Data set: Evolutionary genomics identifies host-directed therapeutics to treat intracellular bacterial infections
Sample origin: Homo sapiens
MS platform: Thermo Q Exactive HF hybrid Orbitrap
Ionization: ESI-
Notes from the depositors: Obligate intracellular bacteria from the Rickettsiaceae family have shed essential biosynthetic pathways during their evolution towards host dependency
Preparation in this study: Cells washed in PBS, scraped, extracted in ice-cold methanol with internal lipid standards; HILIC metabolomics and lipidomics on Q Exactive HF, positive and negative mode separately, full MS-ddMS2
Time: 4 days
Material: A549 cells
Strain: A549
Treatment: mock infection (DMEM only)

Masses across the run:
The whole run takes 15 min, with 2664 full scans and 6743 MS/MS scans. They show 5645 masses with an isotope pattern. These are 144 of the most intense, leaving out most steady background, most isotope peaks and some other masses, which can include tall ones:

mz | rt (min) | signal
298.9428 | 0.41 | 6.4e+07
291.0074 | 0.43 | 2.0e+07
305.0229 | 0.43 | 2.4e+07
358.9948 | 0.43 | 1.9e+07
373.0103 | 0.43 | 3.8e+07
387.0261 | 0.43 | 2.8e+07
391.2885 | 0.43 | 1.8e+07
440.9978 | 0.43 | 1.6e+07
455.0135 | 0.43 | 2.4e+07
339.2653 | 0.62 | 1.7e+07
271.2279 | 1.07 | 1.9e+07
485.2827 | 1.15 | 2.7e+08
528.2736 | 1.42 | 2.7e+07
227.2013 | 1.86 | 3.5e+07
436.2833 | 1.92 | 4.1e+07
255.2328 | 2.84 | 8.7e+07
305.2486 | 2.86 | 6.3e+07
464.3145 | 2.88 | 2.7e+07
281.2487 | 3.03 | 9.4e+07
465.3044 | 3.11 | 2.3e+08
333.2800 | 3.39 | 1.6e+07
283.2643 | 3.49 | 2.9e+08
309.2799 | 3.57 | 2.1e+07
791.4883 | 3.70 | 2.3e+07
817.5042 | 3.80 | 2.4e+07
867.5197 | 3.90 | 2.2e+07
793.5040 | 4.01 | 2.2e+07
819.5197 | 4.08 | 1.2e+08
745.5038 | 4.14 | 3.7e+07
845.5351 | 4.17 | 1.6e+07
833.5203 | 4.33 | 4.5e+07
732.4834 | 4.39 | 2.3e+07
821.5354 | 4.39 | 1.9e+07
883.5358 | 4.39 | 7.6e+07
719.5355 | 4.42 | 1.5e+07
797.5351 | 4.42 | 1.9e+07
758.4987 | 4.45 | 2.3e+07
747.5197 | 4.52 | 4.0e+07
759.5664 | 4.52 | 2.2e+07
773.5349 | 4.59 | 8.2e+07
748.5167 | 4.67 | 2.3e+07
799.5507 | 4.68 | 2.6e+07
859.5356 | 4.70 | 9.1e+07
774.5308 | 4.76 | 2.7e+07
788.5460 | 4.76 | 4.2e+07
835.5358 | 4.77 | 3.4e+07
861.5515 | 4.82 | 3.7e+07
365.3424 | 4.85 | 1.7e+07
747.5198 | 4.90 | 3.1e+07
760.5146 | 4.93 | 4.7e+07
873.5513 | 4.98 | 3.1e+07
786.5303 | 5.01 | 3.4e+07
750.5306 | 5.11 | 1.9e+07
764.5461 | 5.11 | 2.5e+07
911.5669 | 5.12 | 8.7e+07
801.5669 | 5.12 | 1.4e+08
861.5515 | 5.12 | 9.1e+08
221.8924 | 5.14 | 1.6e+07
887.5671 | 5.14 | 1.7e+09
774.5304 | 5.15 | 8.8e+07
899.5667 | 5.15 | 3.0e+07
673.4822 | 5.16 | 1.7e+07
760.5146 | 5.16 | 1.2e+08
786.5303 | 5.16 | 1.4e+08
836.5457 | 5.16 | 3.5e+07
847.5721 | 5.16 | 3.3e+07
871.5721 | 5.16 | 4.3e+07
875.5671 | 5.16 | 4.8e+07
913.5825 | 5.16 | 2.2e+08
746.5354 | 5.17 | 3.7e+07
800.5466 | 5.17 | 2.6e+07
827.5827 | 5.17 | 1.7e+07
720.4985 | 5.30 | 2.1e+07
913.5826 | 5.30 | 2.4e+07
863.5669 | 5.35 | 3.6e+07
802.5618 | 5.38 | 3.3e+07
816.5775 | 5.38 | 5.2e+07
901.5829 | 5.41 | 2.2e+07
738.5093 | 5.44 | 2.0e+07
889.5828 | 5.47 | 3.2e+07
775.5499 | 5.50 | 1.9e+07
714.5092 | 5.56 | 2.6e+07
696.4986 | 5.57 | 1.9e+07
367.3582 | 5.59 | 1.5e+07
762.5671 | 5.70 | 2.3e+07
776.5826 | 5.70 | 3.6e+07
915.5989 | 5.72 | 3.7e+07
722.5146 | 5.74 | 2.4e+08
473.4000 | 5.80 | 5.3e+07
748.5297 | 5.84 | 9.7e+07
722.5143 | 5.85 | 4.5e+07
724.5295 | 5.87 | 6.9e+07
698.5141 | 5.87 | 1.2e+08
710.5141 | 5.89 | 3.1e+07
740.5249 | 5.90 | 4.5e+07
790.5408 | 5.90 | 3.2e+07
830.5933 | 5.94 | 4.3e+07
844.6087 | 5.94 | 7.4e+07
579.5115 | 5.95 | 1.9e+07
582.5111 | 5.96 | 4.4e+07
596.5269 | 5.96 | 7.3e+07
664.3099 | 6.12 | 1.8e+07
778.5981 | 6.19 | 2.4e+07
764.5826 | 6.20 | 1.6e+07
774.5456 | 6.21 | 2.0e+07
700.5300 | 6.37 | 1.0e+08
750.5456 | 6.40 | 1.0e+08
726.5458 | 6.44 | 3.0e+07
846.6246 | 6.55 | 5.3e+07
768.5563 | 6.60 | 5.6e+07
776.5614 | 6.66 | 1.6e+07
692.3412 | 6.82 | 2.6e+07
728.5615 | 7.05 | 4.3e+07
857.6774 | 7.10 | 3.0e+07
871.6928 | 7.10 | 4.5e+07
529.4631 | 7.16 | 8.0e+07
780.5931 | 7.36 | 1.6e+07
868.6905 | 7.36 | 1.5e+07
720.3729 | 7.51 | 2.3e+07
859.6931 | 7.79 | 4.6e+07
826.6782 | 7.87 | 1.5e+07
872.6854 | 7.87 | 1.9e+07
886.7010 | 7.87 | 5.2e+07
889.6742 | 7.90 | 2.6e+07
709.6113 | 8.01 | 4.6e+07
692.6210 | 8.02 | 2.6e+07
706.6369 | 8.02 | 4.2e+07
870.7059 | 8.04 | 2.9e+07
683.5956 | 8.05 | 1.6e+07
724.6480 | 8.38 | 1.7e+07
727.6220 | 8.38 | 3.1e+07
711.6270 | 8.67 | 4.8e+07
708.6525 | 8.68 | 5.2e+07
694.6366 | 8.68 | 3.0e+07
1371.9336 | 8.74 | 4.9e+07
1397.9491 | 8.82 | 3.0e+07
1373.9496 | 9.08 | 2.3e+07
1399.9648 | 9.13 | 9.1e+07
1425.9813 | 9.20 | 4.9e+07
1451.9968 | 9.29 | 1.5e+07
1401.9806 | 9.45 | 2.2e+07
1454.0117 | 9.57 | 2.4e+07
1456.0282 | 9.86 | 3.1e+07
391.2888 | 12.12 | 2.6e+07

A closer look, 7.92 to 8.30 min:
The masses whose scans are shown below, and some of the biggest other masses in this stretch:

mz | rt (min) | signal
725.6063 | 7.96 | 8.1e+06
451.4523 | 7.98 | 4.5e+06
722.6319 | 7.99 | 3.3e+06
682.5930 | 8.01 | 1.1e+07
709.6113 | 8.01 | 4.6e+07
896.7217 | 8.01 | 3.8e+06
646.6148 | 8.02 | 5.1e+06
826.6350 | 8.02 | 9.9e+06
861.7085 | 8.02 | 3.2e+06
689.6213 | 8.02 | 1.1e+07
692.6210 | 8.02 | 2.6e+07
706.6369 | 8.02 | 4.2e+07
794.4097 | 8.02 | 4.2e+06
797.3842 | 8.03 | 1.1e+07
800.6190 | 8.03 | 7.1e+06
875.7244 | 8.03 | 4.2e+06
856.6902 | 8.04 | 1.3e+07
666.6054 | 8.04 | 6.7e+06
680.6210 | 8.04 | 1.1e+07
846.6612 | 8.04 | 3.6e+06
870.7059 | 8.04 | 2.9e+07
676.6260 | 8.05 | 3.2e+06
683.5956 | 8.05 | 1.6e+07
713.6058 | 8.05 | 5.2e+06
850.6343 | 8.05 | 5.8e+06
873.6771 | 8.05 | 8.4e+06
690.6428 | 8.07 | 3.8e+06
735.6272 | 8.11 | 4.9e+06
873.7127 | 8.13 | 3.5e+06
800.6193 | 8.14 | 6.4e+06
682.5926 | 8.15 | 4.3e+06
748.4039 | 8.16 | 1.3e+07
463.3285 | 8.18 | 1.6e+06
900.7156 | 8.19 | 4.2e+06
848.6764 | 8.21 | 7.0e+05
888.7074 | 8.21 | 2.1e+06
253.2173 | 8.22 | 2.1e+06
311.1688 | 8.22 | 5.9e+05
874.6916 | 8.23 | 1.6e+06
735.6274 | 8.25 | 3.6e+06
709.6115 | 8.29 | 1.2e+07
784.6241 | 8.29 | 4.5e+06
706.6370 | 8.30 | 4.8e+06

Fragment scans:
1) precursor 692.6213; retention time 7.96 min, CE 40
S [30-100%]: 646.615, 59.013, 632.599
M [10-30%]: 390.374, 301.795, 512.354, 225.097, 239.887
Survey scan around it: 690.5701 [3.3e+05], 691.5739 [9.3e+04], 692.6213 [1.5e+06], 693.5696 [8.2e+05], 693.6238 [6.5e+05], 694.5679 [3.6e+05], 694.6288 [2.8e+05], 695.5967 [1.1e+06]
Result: Ion formula C43H82NO5-; adduct and structure open.
Peak formulas, by exact mass:
390.374 C26H48NO-
632.599 C41H78NO3- loss of C2H4O2
646.615 C42H80NO3- loss of CH2O2

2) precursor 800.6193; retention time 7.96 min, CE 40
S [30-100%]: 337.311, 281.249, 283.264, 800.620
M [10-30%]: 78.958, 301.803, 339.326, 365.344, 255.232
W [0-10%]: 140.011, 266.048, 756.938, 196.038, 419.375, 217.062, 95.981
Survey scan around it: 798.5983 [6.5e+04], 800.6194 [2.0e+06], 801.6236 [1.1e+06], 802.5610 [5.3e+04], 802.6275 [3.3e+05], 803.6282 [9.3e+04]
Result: PE 40:1, C45H88NO8P, [M-H]-; phosphatidylethanolamine by its class-specific fragments.
Peak formulas, by exact mass:
140.011 C2H7NO4P-
196.038 C5H11NO5P-
217.062 C9H14O4P-
255.232 C16H31O2-
281.249 C18H33O2-
283.264 C18H35O2-
337.311 C22H41O2-
339.326 C22H43O2-
800.620 C45H87NO8P- precursor

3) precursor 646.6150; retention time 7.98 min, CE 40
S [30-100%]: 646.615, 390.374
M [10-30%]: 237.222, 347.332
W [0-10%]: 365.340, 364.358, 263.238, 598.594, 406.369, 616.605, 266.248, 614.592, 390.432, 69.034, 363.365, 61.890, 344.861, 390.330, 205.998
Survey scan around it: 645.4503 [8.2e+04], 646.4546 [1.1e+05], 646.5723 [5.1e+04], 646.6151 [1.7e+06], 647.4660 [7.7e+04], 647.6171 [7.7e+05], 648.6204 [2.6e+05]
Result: Comes out with scan 1, and together they fit one molecule, C42H81NO3, as [M+HCOO]- there and [M-H]- here. So this ion is probably C42H80NO3-.
Peak formulas, by exact mass:
237.222 C16H29O-
263.238 C18H31O-
266.248 C17H32NO-
347.332 C24H43O-
364.358 C24H46NO-
390.374 C26H48NO-
406.369 C26H48NO2-
598.594 C41H76NO- loss of CH4O2
646.615 C42H80NO3- precursor

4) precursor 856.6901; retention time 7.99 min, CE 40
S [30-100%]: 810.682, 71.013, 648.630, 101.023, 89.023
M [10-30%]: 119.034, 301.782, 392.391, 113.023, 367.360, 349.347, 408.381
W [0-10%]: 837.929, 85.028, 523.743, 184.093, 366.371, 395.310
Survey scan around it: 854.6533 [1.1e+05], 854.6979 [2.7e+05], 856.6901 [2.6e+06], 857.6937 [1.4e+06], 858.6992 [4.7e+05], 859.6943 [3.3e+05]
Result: Ion formula C49H94NO10-; adduct and structure open.
Peak formulas, by exact mass:
89.023 C3H5O3-
119.034 C4H7O4-
349.347 C24H45O-
648.630 C42H82NO3-
810.682 C48H92NO8- loss of CH2O2

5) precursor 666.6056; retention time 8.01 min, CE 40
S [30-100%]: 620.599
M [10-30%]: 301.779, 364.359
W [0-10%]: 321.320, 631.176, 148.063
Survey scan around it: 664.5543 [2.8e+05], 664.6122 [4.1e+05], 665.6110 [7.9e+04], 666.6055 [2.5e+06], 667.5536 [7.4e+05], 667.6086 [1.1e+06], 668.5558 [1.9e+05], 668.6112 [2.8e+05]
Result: Ion formula C41H80NO5-; adduct and structure open. Class: Sphingolipids.
Peak formulas, by exact mass:
364.359 C24H46NO-
620.599 C40H78NO3- loss of CH2O2

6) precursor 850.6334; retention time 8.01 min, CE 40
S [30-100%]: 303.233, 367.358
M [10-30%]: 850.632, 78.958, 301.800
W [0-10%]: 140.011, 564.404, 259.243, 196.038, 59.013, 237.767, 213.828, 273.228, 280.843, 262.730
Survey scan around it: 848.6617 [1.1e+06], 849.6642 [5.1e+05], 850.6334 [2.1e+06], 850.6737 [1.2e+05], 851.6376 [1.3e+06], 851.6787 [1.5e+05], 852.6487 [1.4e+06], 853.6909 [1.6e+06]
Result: Lipid: PE 20:4_24:0 (C49H90NO8P, [M-H]-).
Peak formulas, by exact mass:
59.013 C2H3O2-
140.011 C2H7NO4P-
196.038 C5H11NO5P-
259.243 C19H31-
303.233 C20H31O2-
367.358 C24H47O2-
850.632 C49H89NO8P- precursor

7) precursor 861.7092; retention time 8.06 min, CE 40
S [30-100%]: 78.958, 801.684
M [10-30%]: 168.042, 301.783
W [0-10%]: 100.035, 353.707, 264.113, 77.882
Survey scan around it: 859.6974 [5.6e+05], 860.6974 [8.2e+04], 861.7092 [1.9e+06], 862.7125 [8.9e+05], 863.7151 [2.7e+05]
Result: Fragments are those of a sphingomyelin. Mass fits SM 42:0;O2, C47H97N2O6P, as [M+HCOO]-.
Peak formulas, by exact mass:
168.042 C4H11NO4P-
801.684 C46H94N2O6P- loss of C2H4O2

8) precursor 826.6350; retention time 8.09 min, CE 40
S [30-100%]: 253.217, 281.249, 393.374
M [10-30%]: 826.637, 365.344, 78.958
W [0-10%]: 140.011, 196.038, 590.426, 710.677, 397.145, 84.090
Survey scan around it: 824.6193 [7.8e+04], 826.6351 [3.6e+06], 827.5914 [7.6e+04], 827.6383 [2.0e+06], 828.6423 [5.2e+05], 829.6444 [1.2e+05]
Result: [M-H]- of PE 42:2, C47H90NO8P (rule-based lipid annotation).
Peak formulas, by exact mass:
140.011 C2H7NO4P-
253.217 C16H29O2-
281.249 C18H33O2-
393.374 C26H49O2-
826.637 C47H89NO8P- precursor

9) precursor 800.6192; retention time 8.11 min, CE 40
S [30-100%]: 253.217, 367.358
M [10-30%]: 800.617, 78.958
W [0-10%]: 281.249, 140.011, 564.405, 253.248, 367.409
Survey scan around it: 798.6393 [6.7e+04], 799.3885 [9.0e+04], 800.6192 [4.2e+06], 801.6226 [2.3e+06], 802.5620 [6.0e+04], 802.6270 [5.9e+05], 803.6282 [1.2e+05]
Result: [M-H]- of PE 16:1_24:0, C45H88NO8P (rule-based lipid annotation).
Peak formulas, by exact mass:
140.011 C2H7NO4P-
253.217 C16H29O2-
281.249 C18H33O2-
367.358 C24H47O2-
800.617 C45H87NO8P- precursor

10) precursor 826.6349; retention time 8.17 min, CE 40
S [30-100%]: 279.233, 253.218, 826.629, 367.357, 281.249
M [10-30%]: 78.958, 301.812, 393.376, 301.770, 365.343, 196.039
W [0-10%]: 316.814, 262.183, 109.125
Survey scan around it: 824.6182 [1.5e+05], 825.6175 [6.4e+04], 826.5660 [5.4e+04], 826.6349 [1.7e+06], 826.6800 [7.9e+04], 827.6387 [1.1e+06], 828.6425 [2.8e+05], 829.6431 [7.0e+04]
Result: Level 3: PE 18:2_24:0 | C47H90NO8P | [M-H]-.
Peak formulas, by exact mass:
78.958 O3P-
279.233 C18H31O2-
281.249 C18H33O2-
367.357 C24H47O2-
826.629 C47H89NO8P- precursor

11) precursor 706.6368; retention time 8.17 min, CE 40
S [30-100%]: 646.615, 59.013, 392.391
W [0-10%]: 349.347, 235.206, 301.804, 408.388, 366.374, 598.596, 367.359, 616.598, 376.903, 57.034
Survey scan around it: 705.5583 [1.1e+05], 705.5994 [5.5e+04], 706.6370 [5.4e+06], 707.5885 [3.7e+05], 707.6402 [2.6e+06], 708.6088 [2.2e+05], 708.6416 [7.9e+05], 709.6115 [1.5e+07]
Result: This mass peaks at the same time as that of scan 1, and the two masses fit one molecule, C42H81NO3, as [M+HCOO]- there and [M+CH3COO]- here. That would make the ion C44H84NO5-.
Peak formulas, by exact mass:
235.206 C16H27O-
349.347 C24H45O-
646.615 C42H80NO3- loss of C2H4O2

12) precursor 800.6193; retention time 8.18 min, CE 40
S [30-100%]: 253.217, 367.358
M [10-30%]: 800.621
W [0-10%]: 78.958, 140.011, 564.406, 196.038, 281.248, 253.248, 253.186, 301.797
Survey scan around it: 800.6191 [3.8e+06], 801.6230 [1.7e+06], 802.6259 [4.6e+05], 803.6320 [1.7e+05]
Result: PE 16:1_24:0, C45H88NO8P, [M-H]-; phosphatidylethanolamine by its class-specific fragments.
Peak formulas, by exact mass:
140.011 C2H7NO4P-
253.217 C16H29O2-
367.358 C24H47O2-
800.621 C45H87NO8P- precursor

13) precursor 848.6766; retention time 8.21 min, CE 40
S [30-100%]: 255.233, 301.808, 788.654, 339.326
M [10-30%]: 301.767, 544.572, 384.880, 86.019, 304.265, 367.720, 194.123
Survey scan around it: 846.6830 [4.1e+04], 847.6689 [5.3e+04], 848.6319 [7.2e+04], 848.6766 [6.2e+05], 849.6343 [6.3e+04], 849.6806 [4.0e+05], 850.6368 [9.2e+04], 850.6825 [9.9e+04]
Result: Tentative composition C47H95NO9P-. Class: Glycerophospholipids.
Peak formulas, by exact mass:
255.233 C16H31O2-
339.326 C22H43O2-
788.654 C45H91NO7P- loss of C2H4O2

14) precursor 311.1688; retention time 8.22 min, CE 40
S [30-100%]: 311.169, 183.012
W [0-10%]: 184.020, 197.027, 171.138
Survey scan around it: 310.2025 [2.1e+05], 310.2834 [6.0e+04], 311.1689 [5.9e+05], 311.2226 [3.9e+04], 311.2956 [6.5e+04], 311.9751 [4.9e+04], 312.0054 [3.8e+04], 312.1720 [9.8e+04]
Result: Ion C17H27O3S-, likely [M-H]- of C17H28O3S; structure open. Class: Benzene and substituted derivatives.
Structure candidates for C17H28O3S [M-H]-, most likely first:
4-undecan-3-ylbenzenesulfonic acid, CCCCCCCCC(CC)c1ccc(S(=O)(=O)O)cc1 (0.13)
4-undecan-6-ylbenzenesulfonic acid, CCCCCC(CCCCC)c1ccc(S(=O)(=O)O)cc1 (0.11)
C11-LAS, CCCCCCC(CCCC)c1ccc(S(=O)(=O)O)cc1 (0.07)
4-undecan-2-ylbenzenesulfonic acid, CCCCCCCCCC(C)c1ccc(S(=O)(=O)O)cc1 (0.07)
other (0.62)
Peak formulas, by exact mass:
171.138 C10H19O2-
183.012 C8H7O3S-
184.020 C8H8O3S-•
197.027 C9H9O3S-
311.169 C17H27O3S- precursor

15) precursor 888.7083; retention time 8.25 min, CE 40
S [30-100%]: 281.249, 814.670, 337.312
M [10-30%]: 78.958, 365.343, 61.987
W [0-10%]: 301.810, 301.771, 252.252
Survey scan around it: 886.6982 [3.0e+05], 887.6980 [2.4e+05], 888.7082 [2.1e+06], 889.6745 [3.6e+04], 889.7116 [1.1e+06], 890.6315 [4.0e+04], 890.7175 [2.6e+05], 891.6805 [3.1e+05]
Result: Ion formula C50H99NO9P-; adduct and structure open. Class: Glycerophospholipids.
Peak formulas, by exact mass:
281.249 C18H33O2-
814.670 C47H93NO7P- loss of C3H6O2

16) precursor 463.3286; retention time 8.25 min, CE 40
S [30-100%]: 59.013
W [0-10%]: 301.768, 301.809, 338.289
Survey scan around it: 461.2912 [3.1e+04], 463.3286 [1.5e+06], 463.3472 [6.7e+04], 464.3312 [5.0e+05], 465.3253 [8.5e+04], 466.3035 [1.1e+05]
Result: Tentative composition C24H47O8-. A better scan would help confirm this.

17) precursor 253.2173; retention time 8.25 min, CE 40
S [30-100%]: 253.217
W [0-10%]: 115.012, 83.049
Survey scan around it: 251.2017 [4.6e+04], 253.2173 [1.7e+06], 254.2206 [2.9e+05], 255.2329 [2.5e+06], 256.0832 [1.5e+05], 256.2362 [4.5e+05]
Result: Tentative composition C16H29O2-. A better scan would help confirm this.

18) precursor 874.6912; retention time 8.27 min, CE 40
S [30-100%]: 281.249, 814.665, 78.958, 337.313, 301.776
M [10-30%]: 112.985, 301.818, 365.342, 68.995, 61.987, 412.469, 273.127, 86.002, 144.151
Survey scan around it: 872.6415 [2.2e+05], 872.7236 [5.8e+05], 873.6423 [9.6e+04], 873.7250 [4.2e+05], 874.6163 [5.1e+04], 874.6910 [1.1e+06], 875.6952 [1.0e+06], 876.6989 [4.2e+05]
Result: Losses from the precursor: C2H4O2 to 814.665.

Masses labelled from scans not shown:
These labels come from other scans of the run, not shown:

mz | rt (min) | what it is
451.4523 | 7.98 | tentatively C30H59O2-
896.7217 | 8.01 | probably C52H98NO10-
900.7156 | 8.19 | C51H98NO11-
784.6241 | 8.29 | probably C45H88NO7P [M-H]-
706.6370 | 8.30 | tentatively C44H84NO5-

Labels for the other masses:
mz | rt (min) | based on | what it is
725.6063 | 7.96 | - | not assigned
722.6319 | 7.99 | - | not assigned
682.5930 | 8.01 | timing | probably [M+Cl]- of the molecule that gives 706.6369 (C42H81NO3)
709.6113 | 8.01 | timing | probably [M+NO3]- of the molecule that gives 706.6369 (C42H81NO3)
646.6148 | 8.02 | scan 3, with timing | probably [M-H]- of the molecule that gives 706.6369 (C42H81NO3)
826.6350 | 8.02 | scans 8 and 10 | PE 42:2, C47H90NO8P [M-H]-
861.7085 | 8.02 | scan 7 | SM 42:0;O2, C47H97N2O6P [M+HCOO]-
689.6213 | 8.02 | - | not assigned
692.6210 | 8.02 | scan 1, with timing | probably [M+HCOO]- of the molecule that gives 706.6369 (C42H81NO3)
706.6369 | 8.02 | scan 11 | C44H84NO5-, which with 646.6148, 692.6210, 682.5930 and 709.6113 fits [M+CH3COO]- of C42H81NO3
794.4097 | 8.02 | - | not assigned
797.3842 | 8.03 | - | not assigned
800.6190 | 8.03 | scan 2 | PE 40:1, C45H88NO8P [M-H]-
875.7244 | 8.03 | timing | probably [M+CH3COO]- of the molecule that gives 861.7085 (SM 42:0;O2)
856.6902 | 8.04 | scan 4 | C49H94NO10-, which with 870.7059, 846.6612 and 873.6771 fits [M+HCOO]- of C48H93NO8
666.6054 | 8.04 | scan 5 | C41H80NO5-, which with 680.6210 and 683.5956 fits [M+HCOO]- of C40H79NO3
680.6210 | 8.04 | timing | probably [M+CH3COO]- of the molecule that gives 666.6054 (C40H79NO3)
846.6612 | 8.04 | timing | probably [M+Cl]- of the molecule that gives 856.6902 (C48H93NO8)
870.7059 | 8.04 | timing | probably [M+CH3COO]- of the molecule that gives 856.6902 (C48H93NO8)
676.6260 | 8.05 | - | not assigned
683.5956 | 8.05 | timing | probably [M+NO3]- of the molecule that gives 666.6054 (C40H79NO3)
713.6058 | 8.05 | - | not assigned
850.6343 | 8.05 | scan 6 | PE 20:4_24:0, C49H90NO8P [M-H]-
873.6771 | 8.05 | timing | probably [M+NO3]- of the molecule that gives 856.6902 (C48H93NO8)
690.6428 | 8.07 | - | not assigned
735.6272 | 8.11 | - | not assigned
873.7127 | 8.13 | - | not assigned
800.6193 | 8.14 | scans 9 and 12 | PE 16:1_24:0, C45H88NO8P [M-H]-
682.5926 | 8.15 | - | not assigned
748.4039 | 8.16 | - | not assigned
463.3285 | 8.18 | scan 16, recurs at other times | tentatively C24H47O8- (perhaps background, or a peak's tail)
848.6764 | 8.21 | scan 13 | tentatively C47H95NO9P-
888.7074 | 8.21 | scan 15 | C50H99NO9P-
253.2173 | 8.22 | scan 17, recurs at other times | tentatively C16H29O2- (perhaps background, or a peak's tail)
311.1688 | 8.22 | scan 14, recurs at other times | probably C17H28O3S [M-H]- (perhaps background, or a peak's tail)
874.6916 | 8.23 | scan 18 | not assigned
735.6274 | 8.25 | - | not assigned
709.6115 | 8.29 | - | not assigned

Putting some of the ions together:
- At 8.02 min, 2 masses probably come from one molecule, SM 42:0;O2 (C47H97N2O6P): 861.7085 [M+HCOO]- and 875.7244 [M+CH3COO]-.
- At 8.02 min, 5 masses probably come from one molecule, C42H81NO3: 706.6369 [M+CH3COO]-, 646.6148 [M-H]-, 692.6210 [M+HCOO]-, 682.5930 [M+Cl]- and 709.6113 [M+NO3]-.
- At 8.04 min, 4 masses probably come from one molecule, C48H93NO8: 856.6902 [M+HCOO]-, 870.7059 [M+CH3COO]-, 846.6612 [M+Cl]- and 873.6771 [M+NO3]-.
- At 8.04 min, 3 masses probably come from one molecule, C40H79NO3: 666.6054 [M+HCOO]-, 680.6210 [M+CH3COO]- and 683.5956 [M+NO3]-.